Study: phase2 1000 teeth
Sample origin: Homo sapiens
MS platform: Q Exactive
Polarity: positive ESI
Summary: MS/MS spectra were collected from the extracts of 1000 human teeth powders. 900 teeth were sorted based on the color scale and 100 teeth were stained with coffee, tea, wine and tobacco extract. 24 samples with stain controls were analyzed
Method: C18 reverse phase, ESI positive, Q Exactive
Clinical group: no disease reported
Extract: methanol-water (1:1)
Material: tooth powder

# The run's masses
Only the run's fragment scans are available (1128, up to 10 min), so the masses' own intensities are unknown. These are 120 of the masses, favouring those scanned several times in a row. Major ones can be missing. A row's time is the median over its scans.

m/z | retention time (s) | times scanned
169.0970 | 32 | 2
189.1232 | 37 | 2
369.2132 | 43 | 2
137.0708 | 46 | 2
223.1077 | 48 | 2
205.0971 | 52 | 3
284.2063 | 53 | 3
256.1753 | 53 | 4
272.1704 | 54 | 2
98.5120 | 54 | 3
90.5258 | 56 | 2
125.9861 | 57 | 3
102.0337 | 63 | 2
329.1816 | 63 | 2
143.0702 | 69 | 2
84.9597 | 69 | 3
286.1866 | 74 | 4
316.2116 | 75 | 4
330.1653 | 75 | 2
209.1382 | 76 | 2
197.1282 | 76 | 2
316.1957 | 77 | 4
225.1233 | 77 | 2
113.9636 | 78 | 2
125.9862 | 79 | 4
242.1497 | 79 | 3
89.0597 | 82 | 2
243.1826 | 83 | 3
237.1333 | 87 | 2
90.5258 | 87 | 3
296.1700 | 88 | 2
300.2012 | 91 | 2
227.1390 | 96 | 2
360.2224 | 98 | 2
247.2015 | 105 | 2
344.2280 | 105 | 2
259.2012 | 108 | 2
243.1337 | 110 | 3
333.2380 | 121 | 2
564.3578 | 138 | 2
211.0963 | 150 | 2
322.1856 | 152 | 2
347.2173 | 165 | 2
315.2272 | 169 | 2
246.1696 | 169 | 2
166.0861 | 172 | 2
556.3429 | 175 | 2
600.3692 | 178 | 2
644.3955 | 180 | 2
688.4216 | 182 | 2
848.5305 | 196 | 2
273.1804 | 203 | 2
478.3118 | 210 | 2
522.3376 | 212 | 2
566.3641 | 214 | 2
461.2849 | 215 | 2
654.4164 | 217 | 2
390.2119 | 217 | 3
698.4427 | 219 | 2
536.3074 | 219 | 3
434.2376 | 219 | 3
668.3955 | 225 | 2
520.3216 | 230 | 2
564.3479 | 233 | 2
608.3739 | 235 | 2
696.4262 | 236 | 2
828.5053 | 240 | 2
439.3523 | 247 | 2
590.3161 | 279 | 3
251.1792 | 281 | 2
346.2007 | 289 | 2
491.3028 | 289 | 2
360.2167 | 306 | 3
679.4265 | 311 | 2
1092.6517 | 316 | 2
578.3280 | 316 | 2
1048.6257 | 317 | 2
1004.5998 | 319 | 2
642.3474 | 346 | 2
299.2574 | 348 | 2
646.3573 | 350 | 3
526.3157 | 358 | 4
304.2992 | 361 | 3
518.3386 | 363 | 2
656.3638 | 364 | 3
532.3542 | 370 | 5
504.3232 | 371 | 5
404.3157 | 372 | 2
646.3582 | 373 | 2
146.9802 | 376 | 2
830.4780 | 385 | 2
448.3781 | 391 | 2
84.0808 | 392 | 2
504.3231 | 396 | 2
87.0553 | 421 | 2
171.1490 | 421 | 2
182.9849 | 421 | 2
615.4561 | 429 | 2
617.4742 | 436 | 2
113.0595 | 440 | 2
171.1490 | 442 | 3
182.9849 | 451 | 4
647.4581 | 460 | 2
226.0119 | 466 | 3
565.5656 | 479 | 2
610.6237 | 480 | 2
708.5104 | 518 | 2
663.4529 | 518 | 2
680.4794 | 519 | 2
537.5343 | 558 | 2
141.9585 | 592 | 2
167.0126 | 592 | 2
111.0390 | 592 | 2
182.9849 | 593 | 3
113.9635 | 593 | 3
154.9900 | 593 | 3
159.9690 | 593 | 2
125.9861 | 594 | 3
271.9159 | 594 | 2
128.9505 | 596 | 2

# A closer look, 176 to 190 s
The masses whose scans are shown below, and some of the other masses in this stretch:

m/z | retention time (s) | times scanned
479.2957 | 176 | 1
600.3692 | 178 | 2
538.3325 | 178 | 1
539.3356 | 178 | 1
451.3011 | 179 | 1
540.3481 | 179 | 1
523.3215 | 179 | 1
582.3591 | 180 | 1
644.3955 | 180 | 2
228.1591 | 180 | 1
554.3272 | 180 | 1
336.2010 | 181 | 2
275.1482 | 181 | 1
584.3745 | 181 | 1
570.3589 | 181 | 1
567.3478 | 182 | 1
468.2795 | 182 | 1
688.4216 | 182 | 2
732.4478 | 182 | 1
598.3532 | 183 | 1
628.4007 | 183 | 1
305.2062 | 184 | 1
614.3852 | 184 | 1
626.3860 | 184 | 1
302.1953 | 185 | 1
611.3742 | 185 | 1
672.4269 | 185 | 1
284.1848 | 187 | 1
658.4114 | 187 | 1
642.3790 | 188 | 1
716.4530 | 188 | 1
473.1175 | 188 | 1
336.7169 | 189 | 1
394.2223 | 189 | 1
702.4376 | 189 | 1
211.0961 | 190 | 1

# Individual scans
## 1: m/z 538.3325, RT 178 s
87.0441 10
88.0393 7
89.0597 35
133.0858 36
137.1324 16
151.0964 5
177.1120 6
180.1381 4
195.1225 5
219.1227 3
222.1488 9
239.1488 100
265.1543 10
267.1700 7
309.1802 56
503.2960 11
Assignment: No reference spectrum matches. No formula scored well. Losses from the precursor: H2O + NH3 to 503.2960. Small ions: 137.1324 C10H17+, 133.0858 C6H13O3+, 89.0597 C4H9O2+, 88.0393 C3H6NO2+, 87.0441 C4H7O2+.

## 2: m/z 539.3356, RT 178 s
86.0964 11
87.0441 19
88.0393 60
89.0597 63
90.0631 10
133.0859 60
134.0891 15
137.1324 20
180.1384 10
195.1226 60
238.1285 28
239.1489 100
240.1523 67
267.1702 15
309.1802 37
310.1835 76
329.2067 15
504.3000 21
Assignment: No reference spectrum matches. No formula scored well. Losses from the precursor: H2O + NH3 to 504.3000. Small ions: 137.1324 C10H17+, 133.0859 C6H13O3+, 89.0597 C4H9O2+, 88.0393 C3H6NO2+, 87.0441 C4H7O2+.

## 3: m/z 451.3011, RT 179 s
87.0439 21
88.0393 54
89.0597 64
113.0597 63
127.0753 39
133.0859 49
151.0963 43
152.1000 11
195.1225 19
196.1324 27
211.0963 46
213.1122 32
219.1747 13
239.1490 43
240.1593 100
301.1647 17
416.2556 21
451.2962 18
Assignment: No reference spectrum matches. Candidate ion formulas, none certain: C21H43N2O8+ 0.85. If C21H43N2O8+: assigned ions: 240.1593 C13H22NO3+, 113.0597 C6H9O2+, 89.0597 C4H9O2+, 88.0393 C3H6NO2+.

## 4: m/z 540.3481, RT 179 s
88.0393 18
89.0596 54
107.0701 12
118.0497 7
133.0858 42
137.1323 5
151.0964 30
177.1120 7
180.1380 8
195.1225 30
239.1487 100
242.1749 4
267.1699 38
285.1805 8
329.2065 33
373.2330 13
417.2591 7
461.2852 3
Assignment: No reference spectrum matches. No formula scored well. Small ions: 151.0964 C6H15O4+, 133.0858 C6H13O3+, 107.0701 C4H11O3+, 89.0596 C4H9O2+, 88.0393 C3H6NO2+.

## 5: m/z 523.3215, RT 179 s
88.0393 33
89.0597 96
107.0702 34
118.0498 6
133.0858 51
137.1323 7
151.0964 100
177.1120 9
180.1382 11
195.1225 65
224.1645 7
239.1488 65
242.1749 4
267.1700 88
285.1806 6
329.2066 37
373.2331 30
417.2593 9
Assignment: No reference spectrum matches. Candidate ion formulas, none certain: C24H47N2O10+ 0.62. If C24H47N2O10+: fragment formulas: 267.1700 C14H23N2O3+, 239.1488 C10H23O6+, 195.1225 C8H19O5+, 151.0964 C6H15O4+, 133.0858 C6H13O3+, 89.0597 C4H9O2+.

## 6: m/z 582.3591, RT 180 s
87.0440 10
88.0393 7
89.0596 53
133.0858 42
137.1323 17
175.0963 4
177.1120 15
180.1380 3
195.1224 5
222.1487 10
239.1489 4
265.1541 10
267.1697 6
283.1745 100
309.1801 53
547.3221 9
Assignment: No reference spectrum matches. No formula scored well. Small ions: 137.1323 C10H17+, 133.0858 C6H13O3+, 89.0596 C4H9O2+, 88.0393 C3H6NO2+, 87.0440 C4H7O2+.

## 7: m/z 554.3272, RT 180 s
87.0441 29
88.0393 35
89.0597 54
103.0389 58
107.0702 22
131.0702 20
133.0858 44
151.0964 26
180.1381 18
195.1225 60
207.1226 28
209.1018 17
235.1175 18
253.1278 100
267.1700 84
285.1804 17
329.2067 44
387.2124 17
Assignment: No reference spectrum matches. No formula scored well. Small ions: 133.0858 C6H13O3+, 103.0389 C4H7O3+, 89.0597 C4H9O2+, 88.0393 C3H6NO2+, 87.0441 C4H7O2+.

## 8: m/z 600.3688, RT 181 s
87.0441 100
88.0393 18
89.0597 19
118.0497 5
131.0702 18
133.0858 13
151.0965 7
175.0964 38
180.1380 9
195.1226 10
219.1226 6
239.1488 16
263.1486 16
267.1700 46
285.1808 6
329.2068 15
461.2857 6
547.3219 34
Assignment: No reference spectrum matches. No formula scored well. Small ions: 133.0858 C6H13O3+, 131.0702 C6H11O3+, 89.0597 C4H9O2+, 88.0393 C3H6NO2+, 87.0441 C4H7O2+.

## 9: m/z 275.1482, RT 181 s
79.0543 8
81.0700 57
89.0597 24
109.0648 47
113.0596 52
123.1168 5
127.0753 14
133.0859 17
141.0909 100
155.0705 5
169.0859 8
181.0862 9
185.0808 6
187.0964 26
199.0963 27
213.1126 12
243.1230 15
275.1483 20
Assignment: Tentative composition C13H23O6+. A better scan would help confirm this.

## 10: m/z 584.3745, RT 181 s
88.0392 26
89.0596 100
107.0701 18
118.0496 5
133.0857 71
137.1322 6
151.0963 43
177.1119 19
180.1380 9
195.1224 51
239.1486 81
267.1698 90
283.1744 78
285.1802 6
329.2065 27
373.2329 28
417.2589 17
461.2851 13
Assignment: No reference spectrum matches. No formula scored well. Small ions: 151.0963 C6H15O4+, 133.0857 C6H13O3+, 107.0701 C4H11O3+, 89.0596 C4H9O2+, 88.0392 C3H6NO2+.

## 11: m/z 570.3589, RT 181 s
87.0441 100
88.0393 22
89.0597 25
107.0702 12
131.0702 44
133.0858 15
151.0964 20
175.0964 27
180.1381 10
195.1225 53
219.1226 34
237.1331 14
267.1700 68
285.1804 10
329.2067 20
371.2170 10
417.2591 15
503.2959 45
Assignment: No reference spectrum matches. No formula scored well. Small ions: 151.0964 C6H15O4+, 131.0702 C6H11O3+, 89.0597 C4H9O2+, 88.0393 C3H6NO2+, 87.0441 C4H7O2+.

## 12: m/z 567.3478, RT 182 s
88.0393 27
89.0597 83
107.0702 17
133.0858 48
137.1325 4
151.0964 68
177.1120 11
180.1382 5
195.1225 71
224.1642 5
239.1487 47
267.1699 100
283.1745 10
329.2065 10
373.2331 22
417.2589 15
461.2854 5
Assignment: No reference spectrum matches. Candidate ion formulas, none certain: C26H51N2O11+ 0.39. Small ions: 151.0964 C6H15O4+, 133.0858 C6H13O3+, 107.0702 C4H11O3+, 89.0597 C4H9O2+, 88.0393 C3H6NO2+.

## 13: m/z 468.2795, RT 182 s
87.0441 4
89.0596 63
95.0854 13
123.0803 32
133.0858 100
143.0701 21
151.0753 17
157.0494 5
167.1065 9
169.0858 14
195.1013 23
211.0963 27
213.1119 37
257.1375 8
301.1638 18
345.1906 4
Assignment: Fragments: 133.0858 C6H13O3+, 89.0596 C4H9O2+. Likely formula C21H38O10 ([M+NH4]+, ion C21H42NO10+).

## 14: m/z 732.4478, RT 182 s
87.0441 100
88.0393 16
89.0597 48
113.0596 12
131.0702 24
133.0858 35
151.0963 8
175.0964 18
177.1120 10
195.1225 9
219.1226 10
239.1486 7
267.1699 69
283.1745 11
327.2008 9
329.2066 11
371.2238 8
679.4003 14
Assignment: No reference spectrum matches. No formula scored well. Small ions: 133.0858 C6H13O3+, 131.0702 C6H11O3+, 89.0597 C4H9O2+, 88.0393 C3H6NO2+, 87.0441 C4H7O2+.

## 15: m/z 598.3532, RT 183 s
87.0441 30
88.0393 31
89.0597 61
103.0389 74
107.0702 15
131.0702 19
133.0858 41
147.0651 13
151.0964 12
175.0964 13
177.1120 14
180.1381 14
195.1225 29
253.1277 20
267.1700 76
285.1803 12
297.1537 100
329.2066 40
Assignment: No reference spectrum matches. No formula scored well. Small ions: 133.0858 C6H13O3+, 103.0389 C4H7O3+, 89.0597 C4H9O2+, 88.0393 C3H6NO2+, 87.0441 C4H7O2+.

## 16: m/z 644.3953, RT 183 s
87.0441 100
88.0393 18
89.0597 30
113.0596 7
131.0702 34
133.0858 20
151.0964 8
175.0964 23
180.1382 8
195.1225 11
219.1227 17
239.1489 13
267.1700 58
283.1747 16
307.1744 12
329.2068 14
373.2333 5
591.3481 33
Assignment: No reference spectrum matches. No formula scored well. Small ions: 133.0858 C6H13O3+, 131.0702 C6H11O3+, 89.0597 C4H9O2+, 88.0393 C3H6NO2+, 87.0441 C4H7O2+.

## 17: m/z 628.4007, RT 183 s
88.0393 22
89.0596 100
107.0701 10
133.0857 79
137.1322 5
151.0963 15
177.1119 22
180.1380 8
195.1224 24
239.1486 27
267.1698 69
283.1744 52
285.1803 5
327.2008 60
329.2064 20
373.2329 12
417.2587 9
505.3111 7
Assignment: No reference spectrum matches. No formula scored well. Small ions: 137.1322 C10H17+, 133.0857 C6H13O3+, 107.0701 C4H11O3+, 89.0596 C4H9O2+, 88.0393 C3H6NO2+.

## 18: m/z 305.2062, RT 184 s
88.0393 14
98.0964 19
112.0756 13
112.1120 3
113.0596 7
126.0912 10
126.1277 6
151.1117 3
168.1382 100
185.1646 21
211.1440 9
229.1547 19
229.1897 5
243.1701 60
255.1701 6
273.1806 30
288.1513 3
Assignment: Assigned ions: 273.1806 C13H25N2O4+, 243.1701 C12H23N2O3+, 168.1382 C10H18NO+. Likely formula C14H28N2O5 ([M+H]+, ion C14H29N2O5+).

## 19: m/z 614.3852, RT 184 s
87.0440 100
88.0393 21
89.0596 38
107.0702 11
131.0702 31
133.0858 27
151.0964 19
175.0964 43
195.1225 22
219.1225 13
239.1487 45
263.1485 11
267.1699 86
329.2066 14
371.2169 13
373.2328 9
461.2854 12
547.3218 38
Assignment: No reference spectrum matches. No formula scored well. Small ions: 133.0858 C6H13O3+, 131.0702 C6H11O3+, 89.0596 C4H9O2+, 88.0393 C3H6NO2+, 87.0440 C4H7O2+.

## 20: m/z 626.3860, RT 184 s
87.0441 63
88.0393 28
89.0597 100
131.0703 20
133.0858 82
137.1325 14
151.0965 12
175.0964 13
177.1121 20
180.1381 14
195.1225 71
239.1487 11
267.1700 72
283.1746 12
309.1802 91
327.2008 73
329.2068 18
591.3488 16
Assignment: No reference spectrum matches. No formula scored well. Losses from the precursor: H2O + NH3 to 591.3488. Small ions: 133.0858 C6H13O3+, 131.0703 C6H11O3+, 89.0597 C4H9O2+, 88.0393 C3H6NO2+, 87.0441 C4H7O2+.

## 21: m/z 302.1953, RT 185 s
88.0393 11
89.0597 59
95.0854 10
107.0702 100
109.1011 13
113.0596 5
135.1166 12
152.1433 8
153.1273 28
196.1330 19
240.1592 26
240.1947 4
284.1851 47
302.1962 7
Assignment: Fragment formulas: 284.1851 C15H26NO4+, 153.1273 C10H17O+, 107.0702 C4H11O3+, 89.0597 C4H9O2+. Likely formula C15H27NO5 ([M+H]+, ion C15H28NO5+).

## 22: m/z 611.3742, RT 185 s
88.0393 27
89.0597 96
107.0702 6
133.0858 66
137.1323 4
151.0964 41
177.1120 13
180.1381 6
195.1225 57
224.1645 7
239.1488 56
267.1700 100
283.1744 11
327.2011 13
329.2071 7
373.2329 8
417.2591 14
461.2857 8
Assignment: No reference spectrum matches. Candidate ion formulas, none certain: C28H55N2O12+ 0.49. Small ions: 151.0964 C6H15O4+, 133.0858 C6H13O3+, 107.0702 C4H11O3+, 89.0597 C4H9O2+, 88.0393 C3H6NO2+.

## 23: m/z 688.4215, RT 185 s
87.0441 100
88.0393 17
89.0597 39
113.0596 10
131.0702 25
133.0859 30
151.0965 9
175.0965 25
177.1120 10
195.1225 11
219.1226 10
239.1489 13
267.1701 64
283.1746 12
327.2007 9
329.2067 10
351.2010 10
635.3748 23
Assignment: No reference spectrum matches. No formula scored well. Small ions: 133.0859 C6H13O3+, 131.0702 C6H11O3+, 89.0597 C4H9O2+, 88.0393 C3H6NO2+, 87.0441 C4H7O2+.

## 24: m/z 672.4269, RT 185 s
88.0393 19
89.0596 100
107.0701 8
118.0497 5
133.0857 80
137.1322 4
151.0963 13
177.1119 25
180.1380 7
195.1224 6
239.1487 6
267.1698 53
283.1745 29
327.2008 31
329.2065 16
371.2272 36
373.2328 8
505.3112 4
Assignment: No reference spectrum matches. No formula scored well. Small ions: 151.0963 C6H15O4+, 133.0857 C6H13O3+, 107.0701 C4H11O3+, 89.0596 C4H9O2+, 88.0393 C3H6NO2+.

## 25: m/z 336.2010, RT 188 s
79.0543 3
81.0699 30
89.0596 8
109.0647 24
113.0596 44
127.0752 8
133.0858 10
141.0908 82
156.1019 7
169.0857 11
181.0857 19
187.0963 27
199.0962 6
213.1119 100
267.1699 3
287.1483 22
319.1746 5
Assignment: Assigned ions: 187.0963 C9H15O4+, 141.0908 C8H13O2+, 113.0596 C6H9O2+, 81.0699 C6H9+. Tentative composition C15H30NO7+.

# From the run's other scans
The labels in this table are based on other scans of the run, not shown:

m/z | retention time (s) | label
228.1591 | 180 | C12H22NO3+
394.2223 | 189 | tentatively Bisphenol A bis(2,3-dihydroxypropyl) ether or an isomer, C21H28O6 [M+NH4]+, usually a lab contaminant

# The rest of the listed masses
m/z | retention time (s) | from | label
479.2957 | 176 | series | likely an ethoxylated polymer, one of a series 44.026 Da apart in neutral mass
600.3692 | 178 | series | likely an ethoxylated polymer, one of a series 44.026 Da apart in neutral mass
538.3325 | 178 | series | likely an ethoxylated polymer, one of a series 44.026 Da apart in neutral mass
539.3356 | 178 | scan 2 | unknown
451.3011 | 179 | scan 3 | unknown
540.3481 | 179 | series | likely an ethoxylated polymer, one of a series 44.026 Da apart in neutral mass
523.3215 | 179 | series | likely an ethoxylated polymer, one of a series 44.026 Da apart in neutral mass
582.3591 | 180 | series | likely an ethoxylated polymer, one of a series 44.026 Da apart in neutral mass
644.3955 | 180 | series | likely an ethoxylated polymer, one of a series 44.026 Da apart in neutral mass
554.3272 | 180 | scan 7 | unknown
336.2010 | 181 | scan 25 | tentatively C15H30NO7+
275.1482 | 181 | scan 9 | tentatively C13H23O6+
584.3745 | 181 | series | likely an ethoxylated polymer, one of a series 44.026 Da apart in neutral mass
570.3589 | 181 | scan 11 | unknown
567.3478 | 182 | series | likely an ethoxylated polymer, one of a series 44.026 Da apart in neutral mass
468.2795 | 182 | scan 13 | probably C21H38O10 [M+NH4]+
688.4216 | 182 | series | likely an ethoxylated polymer, one of a series 44.026 Da apart in neutral mass
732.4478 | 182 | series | likely an ethoxylated polymer, one of a series 44.026 Da apart in neutral mass
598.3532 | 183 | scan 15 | unknown
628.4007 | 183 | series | likely an ethoxylated polymer, one of a series 44.026 Da apart in neutral mass
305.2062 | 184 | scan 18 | probably C14H28N2O5 [M+H]+
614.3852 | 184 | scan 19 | unknown
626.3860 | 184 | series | likely an ethoxylated polymer, one of a series 44.026 Da apart in neutral mass
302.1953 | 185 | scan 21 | probably C15H27NO5 [M+H]+
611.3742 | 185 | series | likely an ethoxylated polymer, one of a series 44.026 Da apart in neutral mass
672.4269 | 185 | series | likely an ethoxylated polymer, one of a series 44.026 Da apart in neutral mass
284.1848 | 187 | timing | probably [M+H-H2O]+ of the molecule that gives 302.1953 (C15H27NO5)
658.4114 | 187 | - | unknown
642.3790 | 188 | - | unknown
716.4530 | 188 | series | likely an ethoxylated polymer, one of a series 44.026 Da apart in neutral mass
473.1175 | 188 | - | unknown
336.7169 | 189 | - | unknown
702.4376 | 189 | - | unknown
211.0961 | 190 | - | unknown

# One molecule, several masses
- At 185 s, 2 masses probably come from one molecule, C15H27NO5: 302.1953 [M+H]+ and 284.1848 [M+H-H2O]+.